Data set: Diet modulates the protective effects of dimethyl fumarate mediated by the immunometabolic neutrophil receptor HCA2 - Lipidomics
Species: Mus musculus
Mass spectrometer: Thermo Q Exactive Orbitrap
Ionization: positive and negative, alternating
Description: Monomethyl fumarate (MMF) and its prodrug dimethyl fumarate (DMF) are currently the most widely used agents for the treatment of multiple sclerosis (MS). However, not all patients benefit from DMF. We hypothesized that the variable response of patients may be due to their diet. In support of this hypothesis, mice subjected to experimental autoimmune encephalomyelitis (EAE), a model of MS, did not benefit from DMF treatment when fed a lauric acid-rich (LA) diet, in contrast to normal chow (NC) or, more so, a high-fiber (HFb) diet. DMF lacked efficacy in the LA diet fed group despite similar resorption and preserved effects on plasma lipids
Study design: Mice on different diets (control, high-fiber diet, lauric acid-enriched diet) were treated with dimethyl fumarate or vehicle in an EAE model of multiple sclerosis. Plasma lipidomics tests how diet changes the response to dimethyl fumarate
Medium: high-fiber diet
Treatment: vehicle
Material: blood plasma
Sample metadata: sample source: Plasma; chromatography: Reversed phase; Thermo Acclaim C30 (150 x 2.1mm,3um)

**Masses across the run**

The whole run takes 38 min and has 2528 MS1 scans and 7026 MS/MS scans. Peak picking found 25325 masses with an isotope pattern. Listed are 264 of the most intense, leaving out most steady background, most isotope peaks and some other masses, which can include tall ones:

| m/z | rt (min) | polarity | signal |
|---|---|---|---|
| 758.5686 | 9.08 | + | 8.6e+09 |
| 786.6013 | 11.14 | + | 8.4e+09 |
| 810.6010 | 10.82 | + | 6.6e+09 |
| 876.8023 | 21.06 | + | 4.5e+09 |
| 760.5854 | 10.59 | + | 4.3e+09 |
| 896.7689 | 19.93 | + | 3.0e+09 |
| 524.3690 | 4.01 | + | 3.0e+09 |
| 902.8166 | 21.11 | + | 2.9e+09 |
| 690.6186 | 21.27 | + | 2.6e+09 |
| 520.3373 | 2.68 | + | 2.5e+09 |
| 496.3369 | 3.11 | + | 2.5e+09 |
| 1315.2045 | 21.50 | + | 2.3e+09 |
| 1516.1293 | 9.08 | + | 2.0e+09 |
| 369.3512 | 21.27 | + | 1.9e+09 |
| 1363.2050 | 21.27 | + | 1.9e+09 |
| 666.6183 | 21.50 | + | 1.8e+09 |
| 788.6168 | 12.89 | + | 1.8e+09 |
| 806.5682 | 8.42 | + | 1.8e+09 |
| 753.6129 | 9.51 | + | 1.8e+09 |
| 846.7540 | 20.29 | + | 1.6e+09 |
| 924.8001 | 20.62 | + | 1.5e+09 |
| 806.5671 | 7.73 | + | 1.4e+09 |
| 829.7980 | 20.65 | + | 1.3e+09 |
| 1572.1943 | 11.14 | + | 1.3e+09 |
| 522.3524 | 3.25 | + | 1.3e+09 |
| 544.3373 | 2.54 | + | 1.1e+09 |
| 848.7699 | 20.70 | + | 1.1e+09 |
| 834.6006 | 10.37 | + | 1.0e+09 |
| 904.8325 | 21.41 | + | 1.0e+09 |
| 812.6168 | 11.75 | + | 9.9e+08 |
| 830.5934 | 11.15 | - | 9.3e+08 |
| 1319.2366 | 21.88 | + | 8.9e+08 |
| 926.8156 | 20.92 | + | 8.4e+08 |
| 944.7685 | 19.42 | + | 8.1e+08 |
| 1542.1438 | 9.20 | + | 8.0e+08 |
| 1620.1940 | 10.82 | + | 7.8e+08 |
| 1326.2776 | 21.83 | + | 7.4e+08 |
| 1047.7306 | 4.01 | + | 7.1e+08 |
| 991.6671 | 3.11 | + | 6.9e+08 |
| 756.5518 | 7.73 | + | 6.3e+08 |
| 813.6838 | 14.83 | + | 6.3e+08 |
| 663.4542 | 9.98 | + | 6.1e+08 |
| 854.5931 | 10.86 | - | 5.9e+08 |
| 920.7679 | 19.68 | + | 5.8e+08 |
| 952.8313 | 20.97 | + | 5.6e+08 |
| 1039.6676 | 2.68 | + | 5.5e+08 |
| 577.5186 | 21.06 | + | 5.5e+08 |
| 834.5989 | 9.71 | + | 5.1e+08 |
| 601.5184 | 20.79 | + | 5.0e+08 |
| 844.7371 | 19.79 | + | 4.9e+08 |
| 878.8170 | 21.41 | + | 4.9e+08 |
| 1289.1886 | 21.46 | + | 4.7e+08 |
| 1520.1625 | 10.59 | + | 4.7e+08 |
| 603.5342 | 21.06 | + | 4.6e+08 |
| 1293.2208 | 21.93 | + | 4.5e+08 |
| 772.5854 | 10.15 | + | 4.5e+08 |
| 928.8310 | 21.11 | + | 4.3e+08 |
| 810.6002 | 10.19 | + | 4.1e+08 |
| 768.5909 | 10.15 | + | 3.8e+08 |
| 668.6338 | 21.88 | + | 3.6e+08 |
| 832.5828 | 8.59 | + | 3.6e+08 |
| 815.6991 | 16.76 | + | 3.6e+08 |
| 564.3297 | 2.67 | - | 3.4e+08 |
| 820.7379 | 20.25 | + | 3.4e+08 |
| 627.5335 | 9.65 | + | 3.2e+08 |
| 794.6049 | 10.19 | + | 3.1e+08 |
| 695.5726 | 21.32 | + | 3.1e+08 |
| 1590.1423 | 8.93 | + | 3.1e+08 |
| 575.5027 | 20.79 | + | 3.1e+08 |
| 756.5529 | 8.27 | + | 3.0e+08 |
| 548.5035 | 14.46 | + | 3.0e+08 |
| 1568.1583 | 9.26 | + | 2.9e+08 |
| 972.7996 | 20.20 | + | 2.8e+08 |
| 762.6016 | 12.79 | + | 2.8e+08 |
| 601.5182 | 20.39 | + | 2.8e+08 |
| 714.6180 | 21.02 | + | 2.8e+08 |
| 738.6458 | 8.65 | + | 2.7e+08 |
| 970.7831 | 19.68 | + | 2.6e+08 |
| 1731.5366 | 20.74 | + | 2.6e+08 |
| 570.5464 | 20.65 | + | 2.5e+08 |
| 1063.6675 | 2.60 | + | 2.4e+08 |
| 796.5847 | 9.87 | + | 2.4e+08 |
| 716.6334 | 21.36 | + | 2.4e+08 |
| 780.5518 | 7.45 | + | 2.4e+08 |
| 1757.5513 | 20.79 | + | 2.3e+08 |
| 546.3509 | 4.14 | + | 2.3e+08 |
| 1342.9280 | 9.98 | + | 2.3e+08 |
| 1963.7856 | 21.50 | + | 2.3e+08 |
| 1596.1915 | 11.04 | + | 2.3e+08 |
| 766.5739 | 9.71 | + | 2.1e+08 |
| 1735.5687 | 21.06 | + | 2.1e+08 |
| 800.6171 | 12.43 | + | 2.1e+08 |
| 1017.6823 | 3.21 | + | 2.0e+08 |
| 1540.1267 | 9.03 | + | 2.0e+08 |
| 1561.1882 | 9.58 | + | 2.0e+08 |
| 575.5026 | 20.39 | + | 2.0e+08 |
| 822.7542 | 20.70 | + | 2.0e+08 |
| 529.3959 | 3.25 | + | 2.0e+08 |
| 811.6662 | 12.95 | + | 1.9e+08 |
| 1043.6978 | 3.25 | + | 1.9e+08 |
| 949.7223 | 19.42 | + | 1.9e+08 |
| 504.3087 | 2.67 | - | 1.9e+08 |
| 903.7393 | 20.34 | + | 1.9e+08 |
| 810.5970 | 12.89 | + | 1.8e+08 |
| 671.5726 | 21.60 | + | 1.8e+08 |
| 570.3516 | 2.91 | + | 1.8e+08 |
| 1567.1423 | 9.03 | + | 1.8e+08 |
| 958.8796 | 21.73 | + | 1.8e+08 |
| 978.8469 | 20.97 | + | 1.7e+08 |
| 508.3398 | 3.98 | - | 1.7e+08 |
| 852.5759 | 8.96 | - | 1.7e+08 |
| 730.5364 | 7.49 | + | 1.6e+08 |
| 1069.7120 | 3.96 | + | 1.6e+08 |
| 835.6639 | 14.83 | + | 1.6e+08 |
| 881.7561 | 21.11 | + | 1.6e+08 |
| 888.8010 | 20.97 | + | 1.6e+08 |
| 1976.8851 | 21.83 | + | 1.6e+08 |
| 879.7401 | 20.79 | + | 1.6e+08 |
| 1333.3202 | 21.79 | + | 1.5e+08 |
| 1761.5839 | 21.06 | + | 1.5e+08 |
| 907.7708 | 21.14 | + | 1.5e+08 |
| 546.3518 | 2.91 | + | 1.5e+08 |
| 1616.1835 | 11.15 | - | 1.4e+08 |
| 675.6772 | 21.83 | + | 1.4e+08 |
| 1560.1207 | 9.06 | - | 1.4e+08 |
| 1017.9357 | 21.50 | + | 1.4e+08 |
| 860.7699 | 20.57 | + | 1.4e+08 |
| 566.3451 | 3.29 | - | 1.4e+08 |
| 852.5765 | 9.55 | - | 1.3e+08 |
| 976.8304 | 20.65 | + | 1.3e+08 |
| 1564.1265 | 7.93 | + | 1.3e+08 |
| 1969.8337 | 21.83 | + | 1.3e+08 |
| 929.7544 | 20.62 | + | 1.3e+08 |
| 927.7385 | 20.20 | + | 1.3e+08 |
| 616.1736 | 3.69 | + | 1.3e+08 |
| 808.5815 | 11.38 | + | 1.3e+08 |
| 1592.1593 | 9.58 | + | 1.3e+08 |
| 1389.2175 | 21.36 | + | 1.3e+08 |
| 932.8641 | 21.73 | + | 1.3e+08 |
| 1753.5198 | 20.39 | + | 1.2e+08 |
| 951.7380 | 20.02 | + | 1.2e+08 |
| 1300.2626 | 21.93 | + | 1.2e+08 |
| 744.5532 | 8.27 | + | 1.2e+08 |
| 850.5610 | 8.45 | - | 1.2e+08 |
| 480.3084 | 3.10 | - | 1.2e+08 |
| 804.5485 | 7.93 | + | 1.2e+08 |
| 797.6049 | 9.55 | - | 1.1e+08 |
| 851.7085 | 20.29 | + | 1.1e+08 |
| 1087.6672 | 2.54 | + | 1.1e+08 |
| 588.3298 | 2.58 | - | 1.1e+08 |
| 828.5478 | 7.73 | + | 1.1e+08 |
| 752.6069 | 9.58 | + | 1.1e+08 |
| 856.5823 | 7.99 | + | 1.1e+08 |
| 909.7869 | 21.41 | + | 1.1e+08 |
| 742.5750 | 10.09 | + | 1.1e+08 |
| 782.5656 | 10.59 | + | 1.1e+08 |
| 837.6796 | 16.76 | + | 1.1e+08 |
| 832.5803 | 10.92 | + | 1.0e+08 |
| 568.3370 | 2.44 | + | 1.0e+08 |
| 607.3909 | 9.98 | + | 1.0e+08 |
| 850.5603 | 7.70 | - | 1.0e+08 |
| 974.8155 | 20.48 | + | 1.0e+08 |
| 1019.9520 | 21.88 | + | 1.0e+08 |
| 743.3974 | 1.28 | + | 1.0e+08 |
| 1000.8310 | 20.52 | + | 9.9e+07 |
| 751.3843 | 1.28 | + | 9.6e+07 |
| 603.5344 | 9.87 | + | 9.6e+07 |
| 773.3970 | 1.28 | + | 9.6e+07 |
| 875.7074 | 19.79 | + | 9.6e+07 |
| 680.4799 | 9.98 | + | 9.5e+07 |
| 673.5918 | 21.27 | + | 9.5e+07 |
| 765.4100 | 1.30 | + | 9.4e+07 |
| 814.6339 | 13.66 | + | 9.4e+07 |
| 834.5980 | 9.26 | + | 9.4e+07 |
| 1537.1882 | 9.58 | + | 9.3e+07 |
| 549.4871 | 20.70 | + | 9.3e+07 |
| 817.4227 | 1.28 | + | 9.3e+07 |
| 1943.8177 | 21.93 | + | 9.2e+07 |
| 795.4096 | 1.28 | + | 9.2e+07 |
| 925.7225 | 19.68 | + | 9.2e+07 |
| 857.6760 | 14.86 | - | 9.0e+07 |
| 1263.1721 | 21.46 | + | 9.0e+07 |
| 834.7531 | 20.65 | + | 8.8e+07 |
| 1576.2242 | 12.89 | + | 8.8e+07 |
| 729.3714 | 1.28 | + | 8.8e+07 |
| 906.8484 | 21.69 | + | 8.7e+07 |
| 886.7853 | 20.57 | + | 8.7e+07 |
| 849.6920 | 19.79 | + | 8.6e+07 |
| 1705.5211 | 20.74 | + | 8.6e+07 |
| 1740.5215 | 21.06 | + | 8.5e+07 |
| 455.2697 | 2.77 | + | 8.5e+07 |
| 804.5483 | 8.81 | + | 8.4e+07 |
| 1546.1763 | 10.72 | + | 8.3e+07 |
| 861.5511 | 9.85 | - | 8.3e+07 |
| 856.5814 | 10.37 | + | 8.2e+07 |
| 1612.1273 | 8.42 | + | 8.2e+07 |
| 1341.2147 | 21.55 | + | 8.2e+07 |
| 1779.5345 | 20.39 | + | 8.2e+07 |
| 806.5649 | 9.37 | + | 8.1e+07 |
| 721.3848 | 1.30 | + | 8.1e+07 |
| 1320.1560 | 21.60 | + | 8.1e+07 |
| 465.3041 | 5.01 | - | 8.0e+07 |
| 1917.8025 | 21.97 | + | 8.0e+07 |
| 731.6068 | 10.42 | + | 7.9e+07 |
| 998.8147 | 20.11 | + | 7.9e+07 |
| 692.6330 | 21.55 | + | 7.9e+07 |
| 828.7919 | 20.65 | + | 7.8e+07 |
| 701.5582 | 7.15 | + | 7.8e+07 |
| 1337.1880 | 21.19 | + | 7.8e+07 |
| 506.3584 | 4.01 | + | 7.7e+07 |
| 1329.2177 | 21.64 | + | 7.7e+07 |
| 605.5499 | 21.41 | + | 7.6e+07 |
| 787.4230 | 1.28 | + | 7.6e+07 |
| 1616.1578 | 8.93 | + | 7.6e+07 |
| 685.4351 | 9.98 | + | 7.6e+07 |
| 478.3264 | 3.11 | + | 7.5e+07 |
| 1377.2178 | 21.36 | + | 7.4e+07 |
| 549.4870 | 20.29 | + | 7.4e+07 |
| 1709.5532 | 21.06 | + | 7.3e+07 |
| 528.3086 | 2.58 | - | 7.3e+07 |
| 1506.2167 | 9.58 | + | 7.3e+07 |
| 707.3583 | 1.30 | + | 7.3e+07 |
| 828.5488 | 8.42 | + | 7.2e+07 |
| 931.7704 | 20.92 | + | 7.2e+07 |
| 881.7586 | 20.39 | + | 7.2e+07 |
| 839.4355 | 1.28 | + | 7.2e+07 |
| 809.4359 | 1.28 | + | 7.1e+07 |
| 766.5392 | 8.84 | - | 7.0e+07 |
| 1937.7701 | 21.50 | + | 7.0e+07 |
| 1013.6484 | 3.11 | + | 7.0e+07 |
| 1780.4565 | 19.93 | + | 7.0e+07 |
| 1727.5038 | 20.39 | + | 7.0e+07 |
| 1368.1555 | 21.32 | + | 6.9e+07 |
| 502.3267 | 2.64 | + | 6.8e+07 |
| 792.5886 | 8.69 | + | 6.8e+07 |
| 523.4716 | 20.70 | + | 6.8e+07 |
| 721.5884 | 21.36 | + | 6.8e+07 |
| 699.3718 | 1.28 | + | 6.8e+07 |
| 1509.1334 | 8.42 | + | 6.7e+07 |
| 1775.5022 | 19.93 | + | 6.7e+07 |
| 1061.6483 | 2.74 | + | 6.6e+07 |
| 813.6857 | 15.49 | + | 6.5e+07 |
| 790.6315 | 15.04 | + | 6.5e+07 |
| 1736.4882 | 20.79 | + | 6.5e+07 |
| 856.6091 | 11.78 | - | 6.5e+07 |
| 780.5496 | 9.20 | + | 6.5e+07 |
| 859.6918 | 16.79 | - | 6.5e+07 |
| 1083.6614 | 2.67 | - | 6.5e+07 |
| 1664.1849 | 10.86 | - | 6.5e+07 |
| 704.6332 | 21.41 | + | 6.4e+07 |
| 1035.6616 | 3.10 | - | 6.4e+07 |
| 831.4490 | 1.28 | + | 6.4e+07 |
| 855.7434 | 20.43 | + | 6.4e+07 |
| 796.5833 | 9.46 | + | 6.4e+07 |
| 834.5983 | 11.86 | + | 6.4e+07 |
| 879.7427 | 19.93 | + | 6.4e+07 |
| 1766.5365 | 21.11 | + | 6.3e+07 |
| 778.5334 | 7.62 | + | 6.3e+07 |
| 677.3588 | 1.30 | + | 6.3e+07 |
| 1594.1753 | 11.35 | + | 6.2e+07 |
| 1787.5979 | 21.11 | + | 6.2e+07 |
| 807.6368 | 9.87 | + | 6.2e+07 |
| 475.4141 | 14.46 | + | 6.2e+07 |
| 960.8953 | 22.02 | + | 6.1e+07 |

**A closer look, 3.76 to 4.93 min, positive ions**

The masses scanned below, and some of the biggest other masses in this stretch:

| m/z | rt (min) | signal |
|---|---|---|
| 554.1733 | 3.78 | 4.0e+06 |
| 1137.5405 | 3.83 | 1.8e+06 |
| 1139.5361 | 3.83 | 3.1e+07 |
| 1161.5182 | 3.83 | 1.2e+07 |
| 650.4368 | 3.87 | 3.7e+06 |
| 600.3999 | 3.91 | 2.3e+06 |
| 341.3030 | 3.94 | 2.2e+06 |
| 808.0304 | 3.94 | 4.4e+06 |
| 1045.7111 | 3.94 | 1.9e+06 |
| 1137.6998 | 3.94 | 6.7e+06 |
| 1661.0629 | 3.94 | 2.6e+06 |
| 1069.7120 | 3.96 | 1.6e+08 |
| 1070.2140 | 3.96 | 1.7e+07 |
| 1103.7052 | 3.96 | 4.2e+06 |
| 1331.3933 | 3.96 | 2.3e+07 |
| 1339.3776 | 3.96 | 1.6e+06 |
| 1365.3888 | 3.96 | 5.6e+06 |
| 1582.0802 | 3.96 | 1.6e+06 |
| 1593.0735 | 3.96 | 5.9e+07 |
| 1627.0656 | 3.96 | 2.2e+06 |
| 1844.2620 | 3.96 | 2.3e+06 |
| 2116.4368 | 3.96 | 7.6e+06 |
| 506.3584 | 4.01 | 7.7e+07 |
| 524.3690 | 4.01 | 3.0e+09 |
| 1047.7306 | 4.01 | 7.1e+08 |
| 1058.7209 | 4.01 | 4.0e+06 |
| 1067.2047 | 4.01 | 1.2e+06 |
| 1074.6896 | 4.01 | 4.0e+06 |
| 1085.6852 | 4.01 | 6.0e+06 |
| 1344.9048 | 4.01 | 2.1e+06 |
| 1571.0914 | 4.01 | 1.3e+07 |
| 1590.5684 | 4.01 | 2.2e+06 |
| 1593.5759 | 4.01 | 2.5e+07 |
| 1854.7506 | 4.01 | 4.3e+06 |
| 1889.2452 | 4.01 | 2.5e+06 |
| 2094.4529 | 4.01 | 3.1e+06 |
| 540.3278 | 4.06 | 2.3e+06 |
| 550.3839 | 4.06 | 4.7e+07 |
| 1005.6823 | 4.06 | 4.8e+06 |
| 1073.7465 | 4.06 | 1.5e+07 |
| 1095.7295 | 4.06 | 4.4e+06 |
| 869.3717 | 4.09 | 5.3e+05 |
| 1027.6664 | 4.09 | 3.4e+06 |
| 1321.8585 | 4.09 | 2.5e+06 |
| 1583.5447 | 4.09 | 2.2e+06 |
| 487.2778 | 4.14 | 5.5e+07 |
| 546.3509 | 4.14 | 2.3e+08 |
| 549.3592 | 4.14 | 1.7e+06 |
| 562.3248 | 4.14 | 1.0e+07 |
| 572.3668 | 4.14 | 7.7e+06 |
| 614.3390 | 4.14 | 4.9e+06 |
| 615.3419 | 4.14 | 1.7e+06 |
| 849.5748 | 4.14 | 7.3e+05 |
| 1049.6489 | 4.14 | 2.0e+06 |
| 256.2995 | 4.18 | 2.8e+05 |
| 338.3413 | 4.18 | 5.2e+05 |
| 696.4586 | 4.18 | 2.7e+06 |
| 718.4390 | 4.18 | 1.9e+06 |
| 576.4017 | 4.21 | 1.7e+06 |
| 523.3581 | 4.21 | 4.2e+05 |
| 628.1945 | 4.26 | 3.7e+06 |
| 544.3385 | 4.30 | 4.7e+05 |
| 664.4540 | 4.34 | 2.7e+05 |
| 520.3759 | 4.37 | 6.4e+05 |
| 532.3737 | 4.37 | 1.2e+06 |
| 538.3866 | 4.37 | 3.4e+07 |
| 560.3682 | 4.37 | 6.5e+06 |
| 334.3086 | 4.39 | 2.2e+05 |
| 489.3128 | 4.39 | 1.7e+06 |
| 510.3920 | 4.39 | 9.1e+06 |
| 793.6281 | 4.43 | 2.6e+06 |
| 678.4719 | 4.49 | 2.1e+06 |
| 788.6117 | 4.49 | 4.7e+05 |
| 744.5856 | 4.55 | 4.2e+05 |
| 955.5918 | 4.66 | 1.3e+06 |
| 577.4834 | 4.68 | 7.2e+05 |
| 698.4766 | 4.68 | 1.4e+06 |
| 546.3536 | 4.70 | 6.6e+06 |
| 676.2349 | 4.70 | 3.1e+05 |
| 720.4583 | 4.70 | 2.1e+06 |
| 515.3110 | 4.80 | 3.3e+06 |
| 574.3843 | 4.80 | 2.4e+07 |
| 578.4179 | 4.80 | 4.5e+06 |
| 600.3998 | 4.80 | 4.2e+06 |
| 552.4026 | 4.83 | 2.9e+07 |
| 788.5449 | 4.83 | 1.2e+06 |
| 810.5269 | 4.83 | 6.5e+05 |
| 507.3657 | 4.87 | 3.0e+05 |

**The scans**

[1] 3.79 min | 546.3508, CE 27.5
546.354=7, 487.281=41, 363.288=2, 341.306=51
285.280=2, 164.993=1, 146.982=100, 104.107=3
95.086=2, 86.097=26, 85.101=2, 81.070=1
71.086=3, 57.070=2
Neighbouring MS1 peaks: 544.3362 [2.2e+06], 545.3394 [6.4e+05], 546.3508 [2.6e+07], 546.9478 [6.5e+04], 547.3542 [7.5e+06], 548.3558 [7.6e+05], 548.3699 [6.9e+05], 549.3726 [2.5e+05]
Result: Composition C26H54NNaO7P+; not identified further.
Peak formulas, by exact mass: m/z 86.097 C5H12N+ | m/z 146.982 C2H5NaO4P+ | m/z 341.306 C21H41O3+ | m/z 487.281 C23H45NaO7P+ loss of C3H9N | m/z 546.354 C26H54NNaO7P+ (precursor)

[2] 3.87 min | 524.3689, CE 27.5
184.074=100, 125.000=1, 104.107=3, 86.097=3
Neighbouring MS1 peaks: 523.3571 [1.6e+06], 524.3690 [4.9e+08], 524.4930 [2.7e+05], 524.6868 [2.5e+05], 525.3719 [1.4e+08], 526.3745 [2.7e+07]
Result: Composition C26H55NO7P+; not identified further.
Peak formulas, by exact mass: m/z 184.074 C5H15NO4P+

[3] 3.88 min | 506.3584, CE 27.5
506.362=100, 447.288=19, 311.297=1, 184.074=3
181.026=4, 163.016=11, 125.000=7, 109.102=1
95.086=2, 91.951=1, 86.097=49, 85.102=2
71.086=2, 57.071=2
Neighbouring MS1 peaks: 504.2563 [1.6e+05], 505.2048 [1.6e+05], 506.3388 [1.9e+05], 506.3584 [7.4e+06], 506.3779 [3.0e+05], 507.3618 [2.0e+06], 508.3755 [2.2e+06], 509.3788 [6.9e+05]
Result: Composition C26H53NO6P+; not identified further.
Peak formulas, by exact mass: m/z 86.097 C5H12N+ | m/z 125.000 C2H6O4P+ | m/z 163.016 C5H8O4P+ | m/z 181.026 C5H10O5P+ | m/z 184.074 C5H15NO4P+ | m/z 447.288 C23H44O6P+ loss of C3H9N | m/z 506.362 C26H53NO6P+ (precursor)

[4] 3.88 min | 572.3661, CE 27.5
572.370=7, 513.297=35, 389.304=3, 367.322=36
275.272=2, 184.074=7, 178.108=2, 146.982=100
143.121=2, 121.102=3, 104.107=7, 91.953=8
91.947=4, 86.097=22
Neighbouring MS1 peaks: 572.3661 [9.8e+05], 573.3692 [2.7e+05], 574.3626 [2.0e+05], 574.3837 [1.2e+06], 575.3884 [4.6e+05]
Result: Ion C28H56NNaO7P+, likely [M+Na]+ of C28H56NO7P; structure open.
Peak formulas, by exact mass: m/z 86.097 C5H12N+ | m/z 104.107 C5H14NO+ | m/z 146.982 C2H5NaO4P+ | m/z 513.297 C25H47NaO7P+ loss of C3H9N | m/z 572.370 C28H56NNaO7P+ (precursor)

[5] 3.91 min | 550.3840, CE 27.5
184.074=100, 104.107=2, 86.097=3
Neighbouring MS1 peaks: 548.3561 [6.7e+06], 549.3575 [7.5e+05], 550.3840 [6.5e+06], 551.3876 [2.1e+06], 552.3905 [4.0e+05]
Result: [M+H]+ of LPC 20:1, C28H56NO7P.
Peak formulas, by exact mass: m/z 184.074 C5H15NO4P+

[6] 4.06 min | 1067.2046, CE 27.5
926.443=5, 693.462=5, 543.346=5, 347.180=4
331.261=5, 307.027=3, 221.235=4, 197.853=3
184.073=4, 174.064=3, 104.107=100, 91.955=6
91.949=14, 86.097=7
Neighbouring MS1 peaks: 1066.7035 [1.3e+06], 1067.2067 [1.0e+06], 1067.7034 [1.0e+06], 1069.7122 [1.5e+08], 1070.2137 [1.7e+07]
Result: By mass alone: 104.107 C5H14NO+, 86.097 C5H12N+. No formula scored well. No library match. The spectrum may be mixed.

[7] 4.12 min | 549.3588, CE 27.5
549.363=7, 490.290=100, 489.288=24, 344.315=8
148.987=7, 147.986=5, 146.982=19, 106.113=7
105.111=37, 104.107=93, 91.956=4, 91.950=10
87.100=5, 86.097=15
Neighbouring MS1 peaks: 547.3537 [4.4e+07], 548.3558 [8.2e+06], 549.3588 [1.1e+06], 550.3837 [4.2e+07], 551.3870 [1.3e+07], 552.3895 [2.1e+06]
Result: Losses from the precursor: C3H9N to 490.290. By mass alone: 104.107 C5H14NO+, 86.097 C5H12N+. No formula scored well. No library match.

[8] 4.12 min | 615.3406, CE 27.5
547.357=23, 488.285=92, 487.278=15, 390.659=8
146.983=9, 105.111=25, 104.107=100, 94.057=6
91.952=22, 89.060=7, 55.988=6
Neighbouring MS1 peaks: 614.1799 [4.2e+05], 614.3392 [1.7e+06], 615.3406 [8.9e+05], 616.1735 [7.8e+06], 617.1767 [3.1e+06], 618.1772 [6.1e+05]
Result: By mass alone: 104.107 C5H14NO+, 89.060 C4H9O2+. No formula scored well. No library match.

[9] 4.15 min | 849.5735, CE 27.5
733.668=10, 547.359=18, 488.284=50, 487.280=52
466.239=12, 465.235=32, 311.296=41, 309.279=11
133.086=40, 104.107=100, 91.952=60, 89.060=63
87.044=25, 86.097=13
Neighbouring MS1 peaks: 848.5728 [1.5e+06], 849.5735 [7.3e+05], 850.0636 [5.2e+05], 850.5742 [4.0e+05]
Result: By mass alone: 104.107 C5H14NO+, 89.060 C4H9O2+, 87.044 C4H7O2+, 86.097 C5H12N+. No formula scored well. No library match.

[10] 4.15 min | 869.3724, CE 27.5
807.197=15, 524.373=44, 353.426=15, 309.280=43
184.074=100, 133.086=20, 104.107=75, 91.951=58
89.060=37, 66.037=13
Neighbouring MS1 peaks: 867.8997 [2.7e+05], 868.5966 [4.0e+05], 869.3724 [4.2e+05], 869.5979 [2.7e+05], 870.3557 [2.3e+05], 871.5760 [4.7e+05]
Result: By mass alone: 104.107 C5H14NO+, 89.060 C4H9O2+. No formula scored well. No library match.

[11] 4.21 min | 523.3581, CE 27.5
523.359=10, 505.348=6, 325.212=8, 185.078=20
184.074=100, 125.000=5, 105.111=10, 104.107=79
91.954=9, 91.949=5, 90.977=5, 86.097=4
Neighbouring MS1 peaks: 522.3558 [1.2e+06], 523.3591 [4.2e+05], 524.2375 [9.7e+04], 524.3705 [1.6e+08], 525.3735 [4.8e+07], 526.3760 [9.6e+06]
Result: Composition C26H53NO7P+; not identified further. What was isolated is the M+1 isotope of that ion.

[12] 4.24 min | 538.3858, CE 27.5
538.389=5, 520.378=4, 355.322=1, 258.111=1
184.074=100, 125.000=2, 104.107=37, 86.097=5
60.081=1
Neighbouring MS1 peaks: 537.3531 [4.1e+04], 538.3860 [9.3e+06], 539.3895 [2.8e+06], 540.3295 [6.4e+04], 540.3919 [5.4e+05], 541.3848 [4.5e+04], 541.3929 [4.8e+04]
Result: Level 3: LPC 19:0 | C27H56NO7P | [M+H]+.
Peak formulas, by exact mass: m/z 86.097 C5H12N+ | m/z 104.107 C5H14NO+ | m/z 184.074 C5H15NO4P+ | m/z 538.389 C27H57NO7P+ (precursor)

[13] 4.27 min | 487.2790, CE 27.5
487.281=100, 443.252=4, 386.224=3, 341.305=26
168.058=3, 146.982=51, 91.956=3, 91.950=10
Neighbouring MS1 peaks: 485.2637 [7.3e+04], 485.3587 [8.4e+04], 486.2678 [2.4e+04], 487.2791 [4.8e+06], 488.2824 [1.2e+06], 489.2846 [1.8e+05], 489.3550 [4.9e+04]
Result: Ion C23H45NaO7P+, likely [M+Na]+ of C23H45O7P; structure open. A better scan would help confirm this.
Peak formulas, by exact mass: m/z 146.982 C2H5NaO4P+ | m/z 341.305 C21H41O3+ | m/z 443.252 C21H41NaO6P+ loss of C2H4O | m/z 487.281 C23H45NaO7P+ (precursor)
Candidates for C23H45O7P [M+Na]+, with the chance of each: CCCCCCCCCCCCCCCCCC(=O)OCC(O)COP1(=O)OCCO1 (in silico) 15% | something else 85%

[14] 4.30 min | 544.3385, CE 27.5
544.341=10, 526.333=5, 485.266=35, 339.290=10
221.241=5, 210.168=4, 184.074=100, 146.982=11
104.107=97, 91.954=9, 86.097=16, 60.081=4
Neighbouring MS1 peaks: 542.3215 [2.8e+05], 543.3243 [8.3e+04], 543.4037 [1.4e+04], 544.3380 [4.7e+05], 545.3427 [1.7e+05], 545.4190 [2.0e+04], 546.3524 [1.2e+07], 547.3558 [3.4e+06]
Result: Ion formula probably C26H52NNaO7P+.
Peak formulas, by exact mass: m/z 60.081 C3H10N+ | m/z 86.097 C5H12N+ | m/z 104.107 C5H14NO+ | m/z 146.982 C2H5NaO4P+ | m/z 485.266 C23H43NaO7P+ loss of C3H9N | m/z 544.341 C26H52NNaO7P+ (precursor)

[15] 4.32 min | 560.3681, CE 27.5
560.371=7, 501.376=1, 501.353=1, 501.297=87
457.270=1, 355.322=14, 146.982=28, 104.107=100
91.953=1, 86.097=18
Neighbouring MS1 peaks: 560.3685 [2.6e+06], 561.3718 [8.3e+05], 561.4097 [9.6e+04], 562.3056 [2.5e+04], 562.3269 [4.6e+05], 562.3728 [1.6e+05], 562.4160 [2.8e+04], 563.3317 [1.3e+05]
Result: Comes out with scan 12, and together they fit one molecule, C27H56NO7P, as [M+H]+ there and [M+Na]+ here. Probably LPC 19:0, C27H56NO7P, as [M+Na]+.
Peak formulas, by exact mass: m/z 86.097 C5H12N+ | m/z 104.107 C5H14NO+ | m/z 146.982 C2H5NaO4P+ | m/z 355.322 C22H43O3+ | m/z 501.297 C24H47NaO7P+ loss of C3H9N | m/z 560.371 C27H56NNaO7P+ (precursor)

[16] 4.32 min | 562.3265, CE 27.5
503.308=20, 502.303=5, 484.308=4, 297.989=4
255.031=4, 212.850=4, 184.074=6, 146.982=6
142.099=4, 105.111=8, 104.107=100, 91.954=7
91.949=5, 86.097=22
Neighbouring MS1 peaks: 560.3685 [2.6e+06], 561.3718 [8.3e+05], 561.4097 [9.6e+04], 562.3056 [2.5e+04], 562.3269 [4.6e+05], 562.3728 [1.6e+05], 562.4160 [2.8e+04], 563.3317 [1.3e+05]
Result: Probably LPC 18:0, C26H54NO7P, as [M+K]+.
Peak formulas, by exact mass: m/z 86.097 C5H12N+ | m/z 104.107 C5H14NO+

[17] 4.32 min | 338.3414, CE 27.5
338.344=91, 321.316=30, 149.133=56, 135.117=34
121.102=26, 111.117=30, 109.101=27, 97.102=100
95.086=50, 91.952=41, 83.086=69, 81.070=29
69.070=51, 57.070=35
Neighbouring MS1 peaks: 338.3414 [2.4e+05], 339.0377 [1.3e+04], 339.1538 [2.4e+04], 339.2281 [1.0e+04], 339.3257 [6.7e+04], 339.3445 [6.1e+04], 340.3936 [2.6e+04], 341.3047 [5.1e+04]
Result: Ion C22H44NO+, likely [M+H]+ of C22H43NO; structure open.
Peak formulas, by exact mass: m/z 57.070 C4H9+ | m/z 69.070 C5H9+ | m/z 81.070 C6H9+ | m/z 83.086 C6H11+ | m/z 95.086 C7H11+ | m/z 97.102 C7H13+ | m/z 109.101 C8H13+ | m/z 111.117 C8H15+ | m/z 121.102 C9H13+ | m/z 135.117 C10H15+ | m/z 149.133 C11H17+ | m/z 321.316 C22H41O+ loss of NH3 | m/z 338.344 C22H44NO+ (precursor)

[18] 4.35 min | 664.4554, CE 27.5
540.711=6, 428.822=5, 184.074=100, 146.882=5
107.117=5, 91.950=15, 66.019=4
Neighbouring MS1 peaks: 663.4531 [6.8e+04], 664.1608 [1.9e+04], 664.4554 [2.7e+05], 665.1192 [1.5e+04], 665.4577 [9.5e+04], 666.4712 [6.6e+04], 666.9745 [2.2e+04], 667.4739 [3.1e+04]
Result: Ion formula probably C34H67NO9P+. A better scan would help confirm this.
Peak formulas, by exact mass: m/z 184.074 C5H15NO4P+

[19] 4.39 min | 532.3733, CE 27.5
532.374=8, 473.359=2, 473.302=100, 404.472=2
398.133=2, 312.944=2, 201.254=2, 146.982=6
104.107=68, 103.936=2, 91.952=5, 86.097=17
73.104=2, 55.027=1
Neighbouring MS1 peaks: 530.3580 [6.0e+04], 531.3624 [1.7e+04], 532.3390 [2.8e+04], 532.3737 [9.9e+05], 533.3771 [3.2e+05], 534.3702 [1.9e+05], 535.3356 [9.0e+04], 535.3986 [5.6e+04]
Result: Probably LPC O-18:0, C26H56NO6P, as [M+Na]+.
Peak formulas, by exact mass: m/z 86.097 C5H12N+ | m/z 104.107 C5H14NO+ | m/z 146.982 C2H5NaO4P+ | m/z 473.302 C23H47NaO6P+ loss of C3H9N | m/z 532.374 C26H56NNaO6P+ (precursor)

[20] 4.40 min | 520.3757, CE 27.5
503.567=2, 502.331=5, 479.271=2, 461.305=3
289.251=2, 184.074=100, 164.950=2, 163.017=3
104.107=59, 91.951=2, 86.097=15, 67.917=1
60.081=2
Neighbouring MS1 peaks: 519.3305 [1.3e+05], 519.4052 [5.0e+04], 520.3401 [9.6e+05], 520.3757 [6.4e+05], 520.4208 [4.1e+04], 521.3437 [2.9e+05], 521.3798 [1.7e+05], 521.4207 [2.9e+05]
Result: Comes out with scan 12, and the two masses fit one molecule, C27H56NO7P, as [M+H]+ there and [M+H-H2O]+ here. The ion is then C27H55NO6P+.
Peak formulas, by exact mass: m/z 86.097 C5H12N+ | m/z 104.107 C5H14NO+ | m/z 184.074 C5H15NO4P+

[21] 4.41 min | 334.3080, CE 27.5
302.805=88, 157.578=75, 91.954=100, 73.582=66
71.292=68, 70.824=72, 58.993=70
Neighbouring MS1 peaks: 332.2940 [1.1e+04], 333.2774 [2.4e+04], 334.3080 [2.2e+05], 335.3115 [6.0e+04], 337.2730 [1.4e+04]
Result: Composition C22H40NO+; not identified further. A better scan would help confirm this. Much of the strong signal is not assigned to this ion.

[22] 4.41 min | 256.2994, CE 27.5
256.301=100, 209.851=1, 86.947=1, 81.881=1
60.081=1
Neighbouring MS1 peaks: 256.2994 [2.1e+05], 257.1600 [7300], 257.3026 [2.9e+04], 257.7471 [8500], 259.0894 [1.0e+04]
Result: Composition C17H38N+; not identified further.

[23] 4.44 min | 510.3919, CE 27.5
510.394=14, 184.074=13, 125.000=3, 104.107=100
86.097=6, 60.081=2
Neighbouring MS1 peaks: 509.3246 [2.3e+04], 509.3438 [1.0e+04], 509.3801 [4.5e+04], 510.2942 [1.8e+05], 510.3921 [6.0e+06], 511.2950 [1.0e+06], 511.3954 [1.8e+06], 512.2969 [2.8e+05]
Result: Elutes with scan 19, and the two masses fit one molecule, C26H56NO6P, as [M+Na]+ there and [M+H]+ here. C26H56NO6P, seen as [M+H]+: LPC O-18:0.
Peak formulas, by exact mass: m/z 60.081 C3H10N+ | m/z 86.097 C5H12N+ | m/z 104.107 C5H14NO+ | m/z 125.000 C2H6O4P+ | m/z 184.074 C5H15NO4P+ | m/z 510.394 C26H57NO6P+ (precursor)

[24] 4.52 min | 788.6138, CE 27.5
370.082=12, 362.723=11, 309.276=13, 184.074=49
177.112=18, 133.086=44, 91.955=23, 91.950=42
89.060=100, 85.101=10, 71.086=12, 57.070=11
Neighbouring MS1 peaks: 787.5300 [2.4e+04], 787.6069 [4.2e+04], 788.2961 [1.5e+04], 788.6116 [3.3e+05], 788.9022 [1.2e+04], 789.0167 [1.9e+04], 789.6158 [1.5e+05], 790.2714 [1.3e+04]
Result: By mass alone: 89.060 C4H9O2+, 85.101 C6H13+, 71.086 C5H11+, 57.070 C4H9+. No formula scored well. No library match.

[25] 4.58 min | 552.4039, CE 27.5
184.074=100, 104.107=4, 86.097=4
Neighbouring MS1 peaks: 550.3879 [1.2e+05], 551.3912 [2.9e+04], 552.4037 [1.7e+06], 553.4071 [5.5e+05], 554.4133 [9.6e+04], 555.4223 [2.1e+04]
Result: Probably LPC 20:0 or its isomer PC O-20:0, C28H58NO7P, as [M+H]+.
Peak formulas, by exact mass: m/z 184.074 C5H15NO4P+

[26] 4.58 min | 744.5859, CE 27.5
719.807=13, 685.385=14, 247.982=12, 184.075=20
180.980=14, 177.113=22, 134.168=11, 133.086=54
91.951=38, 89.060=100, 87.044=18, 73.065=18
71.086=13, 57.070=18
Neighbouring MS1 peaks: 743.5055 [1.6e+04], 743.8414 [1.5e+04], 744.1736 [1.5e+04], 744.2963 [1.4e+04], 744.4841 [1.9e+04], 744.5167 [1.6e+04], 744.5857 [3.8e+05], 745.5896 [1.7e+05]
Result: [M+NH4]+ of C38H78O12; a weak lead is CCCCCCCCCCCCCCCCOCCOCCOCCOCCOCCOCCOCCOCCOCCOCCOCCO or something close to it.
Peak formulas, by exact mass: m/z 57.070 C4H9+ | m/z 71.086 C5H11+ | m/z 73.065 C4H9O+ | m/z 87.044 C4H7O2+ | m/z 89.060 C4H9O2+ | m/z 133.086 C6H13O3+ | m/z 177.113 C8H17O4+

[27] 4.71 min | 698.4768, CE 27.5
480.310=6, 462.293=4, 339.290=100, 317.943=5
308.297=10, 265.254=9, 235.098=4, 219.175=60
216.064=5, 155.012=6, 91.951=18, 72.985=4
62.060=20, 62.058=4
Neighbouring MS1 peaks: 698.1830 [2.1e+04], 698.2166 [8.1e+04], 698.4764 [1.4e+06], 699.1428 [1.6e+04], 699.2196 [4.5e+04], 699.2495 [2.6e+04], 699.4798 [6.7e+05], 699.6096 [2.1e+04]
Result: Tentative formulas, best first: C38H69NO8P+ 0.58. If right, neutral C38H68NO8P, [M+H]+. If C38H69NO8P+: assigned ions: 480.310 C23H47NO7P+, 339.290 C21H39O3+, 308.297 C20H38NO+, 265.254 C18H33O+, 219.175 C15H23O+, 216.064 C5H15NO6P+, 155.012 C3H8O5P+, 62.060 C2H8NO+. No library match.

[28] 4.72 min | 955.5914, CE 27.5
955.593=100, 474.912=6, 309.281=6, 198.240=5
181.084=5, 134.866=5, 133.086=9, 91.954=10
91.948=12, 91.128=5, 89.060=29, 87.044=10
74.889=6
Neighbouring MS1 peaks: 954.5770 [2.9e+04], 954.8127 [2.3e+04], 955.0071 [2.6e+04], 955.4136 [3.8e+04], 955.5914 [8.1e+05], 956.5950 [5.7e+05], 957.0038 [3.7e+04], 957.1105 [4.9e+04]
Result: By mass alone: 89.060 C4H9O2+, 87.044 C4H7O2+. No formula scored well. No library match.

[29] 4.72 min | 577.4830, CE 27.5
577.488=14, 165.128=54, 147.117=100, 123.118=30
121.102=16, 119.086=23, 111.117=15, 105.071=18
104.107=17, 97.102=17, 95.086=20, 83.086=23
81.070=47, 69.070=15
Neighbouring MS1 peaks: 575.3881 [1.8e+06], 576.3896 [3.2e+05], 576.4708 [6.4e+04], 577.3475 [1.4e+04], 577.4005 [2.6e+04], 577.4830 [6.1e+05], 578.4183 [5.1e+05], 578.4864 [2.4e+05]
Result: Ion formula probably C36H65O5+. The call may need more than this one scan.
Peak formulas, by exact mass: m/z 69.070 C5H9+ | m/z 81.070 C6H9+ | m/z 83.086 C6H11+ | m/z 95.086 C7H11+ | m/z 97.102 C7H13+ | m/z 105.071 C8H9+ | m/z 111.117 C8H15+ | m/z 119.086 C9H11+ | m/z 121.102 C9H13+ | m/z 123.118 C9H15+ | m/z 147.117 C11H15+ | m/z 165.128 C11H17O+ | m/z 577.488 C36H65O5+ (precursor)

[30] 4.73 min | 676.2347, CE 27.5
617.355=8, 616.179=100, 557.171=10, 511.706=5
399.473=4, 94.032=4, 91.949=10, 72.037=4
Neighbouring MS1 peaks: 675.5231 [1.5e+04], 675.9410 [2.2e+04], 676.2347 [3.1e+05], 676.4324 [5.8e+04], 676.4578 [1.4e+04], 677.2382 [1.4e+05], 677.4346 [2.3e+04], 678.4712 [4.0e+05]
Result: No formula scored well. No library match.

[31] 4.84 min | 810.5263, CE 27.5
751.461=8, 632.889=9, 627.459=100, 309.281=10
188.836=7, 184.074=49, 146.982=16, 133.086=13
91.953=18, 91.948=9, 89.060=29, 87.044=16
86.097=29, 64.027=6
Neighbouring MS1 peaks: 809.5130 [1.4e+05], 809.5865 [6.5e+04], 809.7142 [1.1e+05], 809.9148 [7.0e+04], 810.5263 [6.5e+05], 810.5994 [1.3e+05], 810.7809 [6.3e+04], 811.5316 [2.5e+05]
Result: Probably PS 36:2, C42H78NO10P, as [M+Na]+. Another ion of the same compound would help confirm this.
Peak formulas, by exact mass: m/z 86.097 C5H12N+ | m/z 87.044 C4H7O2+ | m/z 146.982 C2H5NaO4P+ | m/z 309.281 C20H37O2+

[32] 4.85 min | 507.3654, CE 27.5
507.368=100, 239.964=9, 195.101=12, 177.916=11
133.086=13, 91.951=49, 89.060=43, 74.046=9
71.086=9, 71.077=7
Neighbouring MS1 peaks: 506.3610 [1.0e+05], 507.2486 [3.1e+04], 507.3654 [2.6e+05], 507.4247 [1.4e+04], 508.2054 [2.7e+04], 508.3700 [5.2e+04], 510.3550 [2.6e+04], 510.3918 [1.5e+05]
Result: By mass alone: 89.060 C4H9O2+, 71.086 C5H11+. No formula scored well. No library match.

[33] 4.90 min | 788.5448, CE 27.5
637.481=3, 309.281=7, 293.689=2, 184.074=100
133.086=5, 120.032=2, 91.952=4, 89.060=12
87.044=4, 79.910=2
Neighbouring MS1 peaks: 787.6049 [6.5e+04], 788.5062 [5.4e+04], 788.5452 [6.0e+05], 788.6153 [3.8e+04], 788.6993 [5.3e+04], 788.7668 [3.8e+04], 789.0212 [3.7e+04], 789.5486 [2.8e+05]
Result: Appears at about the same time as scan 31, and together they fit one molecule, C42H78NO10P, as [M+Na]+ there and [M+H]+ here. Probably PS 36:2, C42H78NO10P, as [M+H]+.
Peak formulas, by exact mass: m/z 87.044 C4H7O2+ | m/z 184.074 C5H15NO4P+ | m/z 309.281 C20H37O2+

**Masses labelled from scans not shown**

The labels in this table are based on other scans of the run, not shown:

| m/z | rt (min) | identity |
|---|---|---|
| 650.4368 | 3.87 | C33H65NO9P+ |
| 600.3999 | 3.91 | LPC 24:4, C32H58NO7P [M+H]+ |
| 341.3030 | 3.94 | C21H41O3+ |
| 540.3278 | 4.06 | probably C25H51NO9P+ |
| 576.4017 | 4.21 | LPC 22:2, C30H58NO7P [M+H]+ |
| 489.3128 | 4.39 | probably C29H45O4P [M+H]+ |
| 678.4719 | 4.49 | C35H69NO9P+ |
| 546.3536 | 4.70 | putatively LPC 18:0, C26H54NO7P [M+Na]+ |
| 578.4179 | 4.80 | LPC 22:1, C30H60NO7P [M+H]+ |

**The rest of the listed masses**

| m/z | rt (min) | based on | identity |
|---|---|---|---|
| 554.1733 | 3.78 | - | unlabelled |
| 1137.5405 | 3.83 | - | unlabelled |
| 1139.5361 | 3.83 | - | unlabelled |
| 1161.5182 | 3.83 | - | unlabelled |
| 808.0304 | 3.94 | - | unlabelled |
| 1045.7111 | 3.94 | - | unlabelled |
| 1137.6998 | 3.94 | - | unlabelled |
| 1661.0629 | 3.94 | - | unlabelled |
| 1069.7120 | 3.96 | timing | probably [2M+Na]+ of the molecule that gives 524.3690 (C26H54NO7P) |
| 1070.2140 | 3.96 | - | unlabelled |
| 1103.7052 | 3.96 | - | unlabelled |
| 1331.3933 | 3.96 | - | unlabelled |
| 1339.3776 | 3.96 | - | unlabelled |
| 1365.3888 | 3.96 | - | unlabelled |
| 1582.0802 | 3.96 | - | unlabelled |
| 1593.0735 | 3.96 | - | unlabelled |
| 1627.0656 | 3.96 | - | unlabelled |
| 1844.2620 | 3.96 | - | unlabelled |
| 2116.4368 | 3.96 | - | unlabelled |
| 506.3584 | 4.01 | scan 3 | C26H53NO6P+ |
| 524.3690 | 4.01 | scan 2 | C26H55NO7P+, which with 1047.7306, 1069.7120 and 1085.6852 fits [M+H]+ of C26H54NO7P |
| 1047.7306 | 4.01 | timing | probably [2M+H]+ of the molecule that gives 524.3690 (C26H54NO7P) |
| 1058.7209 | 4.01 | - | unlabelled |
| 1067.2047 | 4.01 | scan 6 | unlabelled |
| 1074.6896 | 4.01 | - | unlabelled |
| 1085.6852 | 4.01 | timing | probably [2M+K]+ of the molecule that gives 524.3690 (C26H54NO7P) |
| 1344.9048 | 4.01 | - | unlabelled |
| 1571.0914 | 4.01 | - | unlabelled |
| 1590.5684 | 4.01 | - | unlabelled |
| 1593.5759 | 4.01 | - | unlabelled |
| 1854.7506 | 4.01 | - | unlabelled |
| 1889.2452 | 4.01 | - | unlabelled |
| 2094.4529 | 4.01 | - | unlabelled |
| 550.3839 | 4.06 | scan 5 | LPC 20:1, C28H56NO7P [M+H]+ |
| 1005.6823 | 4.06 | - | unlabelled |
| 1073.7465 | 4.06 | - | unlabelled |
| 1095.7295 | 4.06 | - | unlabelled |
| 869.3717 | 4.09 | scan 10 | unlabelled |
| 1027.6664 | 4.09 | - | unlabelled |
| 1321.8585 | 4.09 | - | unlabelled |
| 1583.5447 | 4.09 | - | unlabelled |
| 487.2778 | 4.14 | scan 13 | probably C23H45O7P [M+Na]+ |
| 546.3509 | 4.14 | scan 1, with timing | probably [M+Na]+ of the molecule that gives 562.3248 (likely LPC 18:0) |
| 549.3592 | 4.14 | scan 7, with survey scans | probably an isotope peak of 546.3509 |
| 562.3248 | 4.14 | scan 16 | likely LPC 18:0, C26H54NO7P [M+K]+ |
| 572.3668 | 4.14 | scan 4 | probably C28H56NO7P [M+Na]+ |
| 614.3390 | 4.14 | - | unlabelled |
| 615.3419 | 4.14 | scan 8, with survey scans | probably an isotope peak of 614.3390 |
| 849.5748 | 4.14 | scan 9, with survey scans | probably an isotope peak of 848.5740 |
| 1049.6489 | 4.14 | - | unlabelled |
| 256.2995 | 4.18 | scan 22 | probably C17H38N+ |
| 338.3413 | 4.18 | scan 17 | probably C22H43NO [M+H]+ |
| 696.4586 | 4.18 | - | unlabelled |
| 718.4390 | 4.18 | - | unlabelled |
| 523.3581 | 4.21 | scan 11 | perhaps an isotope peak of C26H53NO7P+ |
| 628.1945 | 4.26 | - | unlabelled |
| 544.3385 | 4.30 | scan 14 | tentatively C26H52NNaO7P+ |
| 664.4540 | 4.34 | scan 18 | tentatively C34H67NO9P+ |
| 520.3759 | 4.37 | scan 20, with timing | probably [M+H-H2O]+ of the molecule that gives 538.3866 (LPC 19:0) |
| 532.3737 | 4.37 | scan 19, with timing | probably [M+Na]+ of the molecule that gives 510.3920 (putatively LPC O-18:0) |
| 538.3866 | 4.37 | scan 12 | LPC 19:0, C27H56NO7P [M+H]+ |
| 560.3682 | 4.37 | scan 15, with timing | probably [M+Na]+ of the molecule that gives 538.3866 (LPC 19:0) |
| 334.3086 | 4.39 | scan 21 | probably C22H40NO+ (the spectrum may be mixed) |
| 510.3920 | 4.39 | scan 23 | putatively LPC O-18:0, C26H56NO6P [M+H]+ |
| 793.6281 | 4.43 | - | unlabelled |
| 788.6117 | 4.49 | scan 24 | unlabelled |
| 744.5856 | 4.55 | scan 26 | tentatively CCCCCCCCCCCCCCCCOCCOCCOCCOCCOCCOCCOCCOCCOCCOCCOCCO or an isomer, C38H78O12 [M+NH4]+, usually a lab contaminant |
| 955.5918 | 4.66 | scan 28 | unlabelled |
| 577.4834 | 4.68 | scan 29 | tentatively C36H65O5+ |
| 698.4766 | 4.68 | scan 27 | unlabelled |
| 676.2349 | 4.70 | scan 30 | unlabelled |
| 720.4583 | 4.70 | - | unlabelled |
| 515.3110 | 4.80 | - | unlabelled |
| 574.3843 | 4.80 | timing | probably [M+Na]+ of the molecule that gives 552.4026 (likely LPC 20:0 or its isomer PC O-20:0), often an added standard |
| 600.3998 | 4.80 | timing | probably [M+Na]+ of the molecule that gives 578.4179 (LPC 22:1) |
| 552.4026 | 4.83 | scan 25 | likely LPC 20:0 or its isomer PC O-20:0, C28H58NO7P [M+H]+, often an added standard |
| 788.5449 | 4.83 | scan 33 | likely PS 36:2, C42H78NO10P [M+H]+ |
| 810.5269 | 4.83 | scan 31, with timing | probably [M+Na]+ of the molecule that gives 788.5449 (likely PS 36:2) |
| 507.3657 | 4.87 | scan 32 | unlabelled |

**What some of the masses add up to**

- At 4.01 min, 4 masses probably come from one molecule, C26H54NO7P: 524.3690 [M+H]+, 1047.7306 [2M+H]+, 1069.7120 [2M+Na]+ and 1085.6852 [2M+K]+.
- At 4.14 min, 2 masses probably come from one molecule, likely LPC 18:0 (C26H54NO7P): 562.3248 [M+K]+ and 546.3509 [M+Na]+.
- At 4.37 min, 3 masses probably come from one molecule, LPC 19:0 (C27H56NO7P): 538.3866 [M+H]+, 560.3682 [M+Na]+ and 520.3759 [M+H-H2O]+.
- At 4.39 min, 2 masses probably come from one molecule, putatively LPC O-18:0 (C26H56NO6P): 510.3920 [M+H]+ and 532.3737 [M+Na]+.
- At 4.80 min, 2 masses probably come from one molecule, LPC 22:1 (C30H60NO7P): 578.4179 [M+H]+ and 600.3998 [M+Na]+.
- At 4.83 min, 2 masses probably come from one molecule, likely LPC 20:0 or its isomer PC O-20:0 (C28H58NO7P), often an added standard: 552.4026 [M+H]+ and 574.3843 [M+Na]+.
- At 4.83 min, 2 masses probably come from one molecule, likely PS 36:2 (C42H78NO10P): 788.5449 [M+H]+ and 810.5269 [M+Na]+.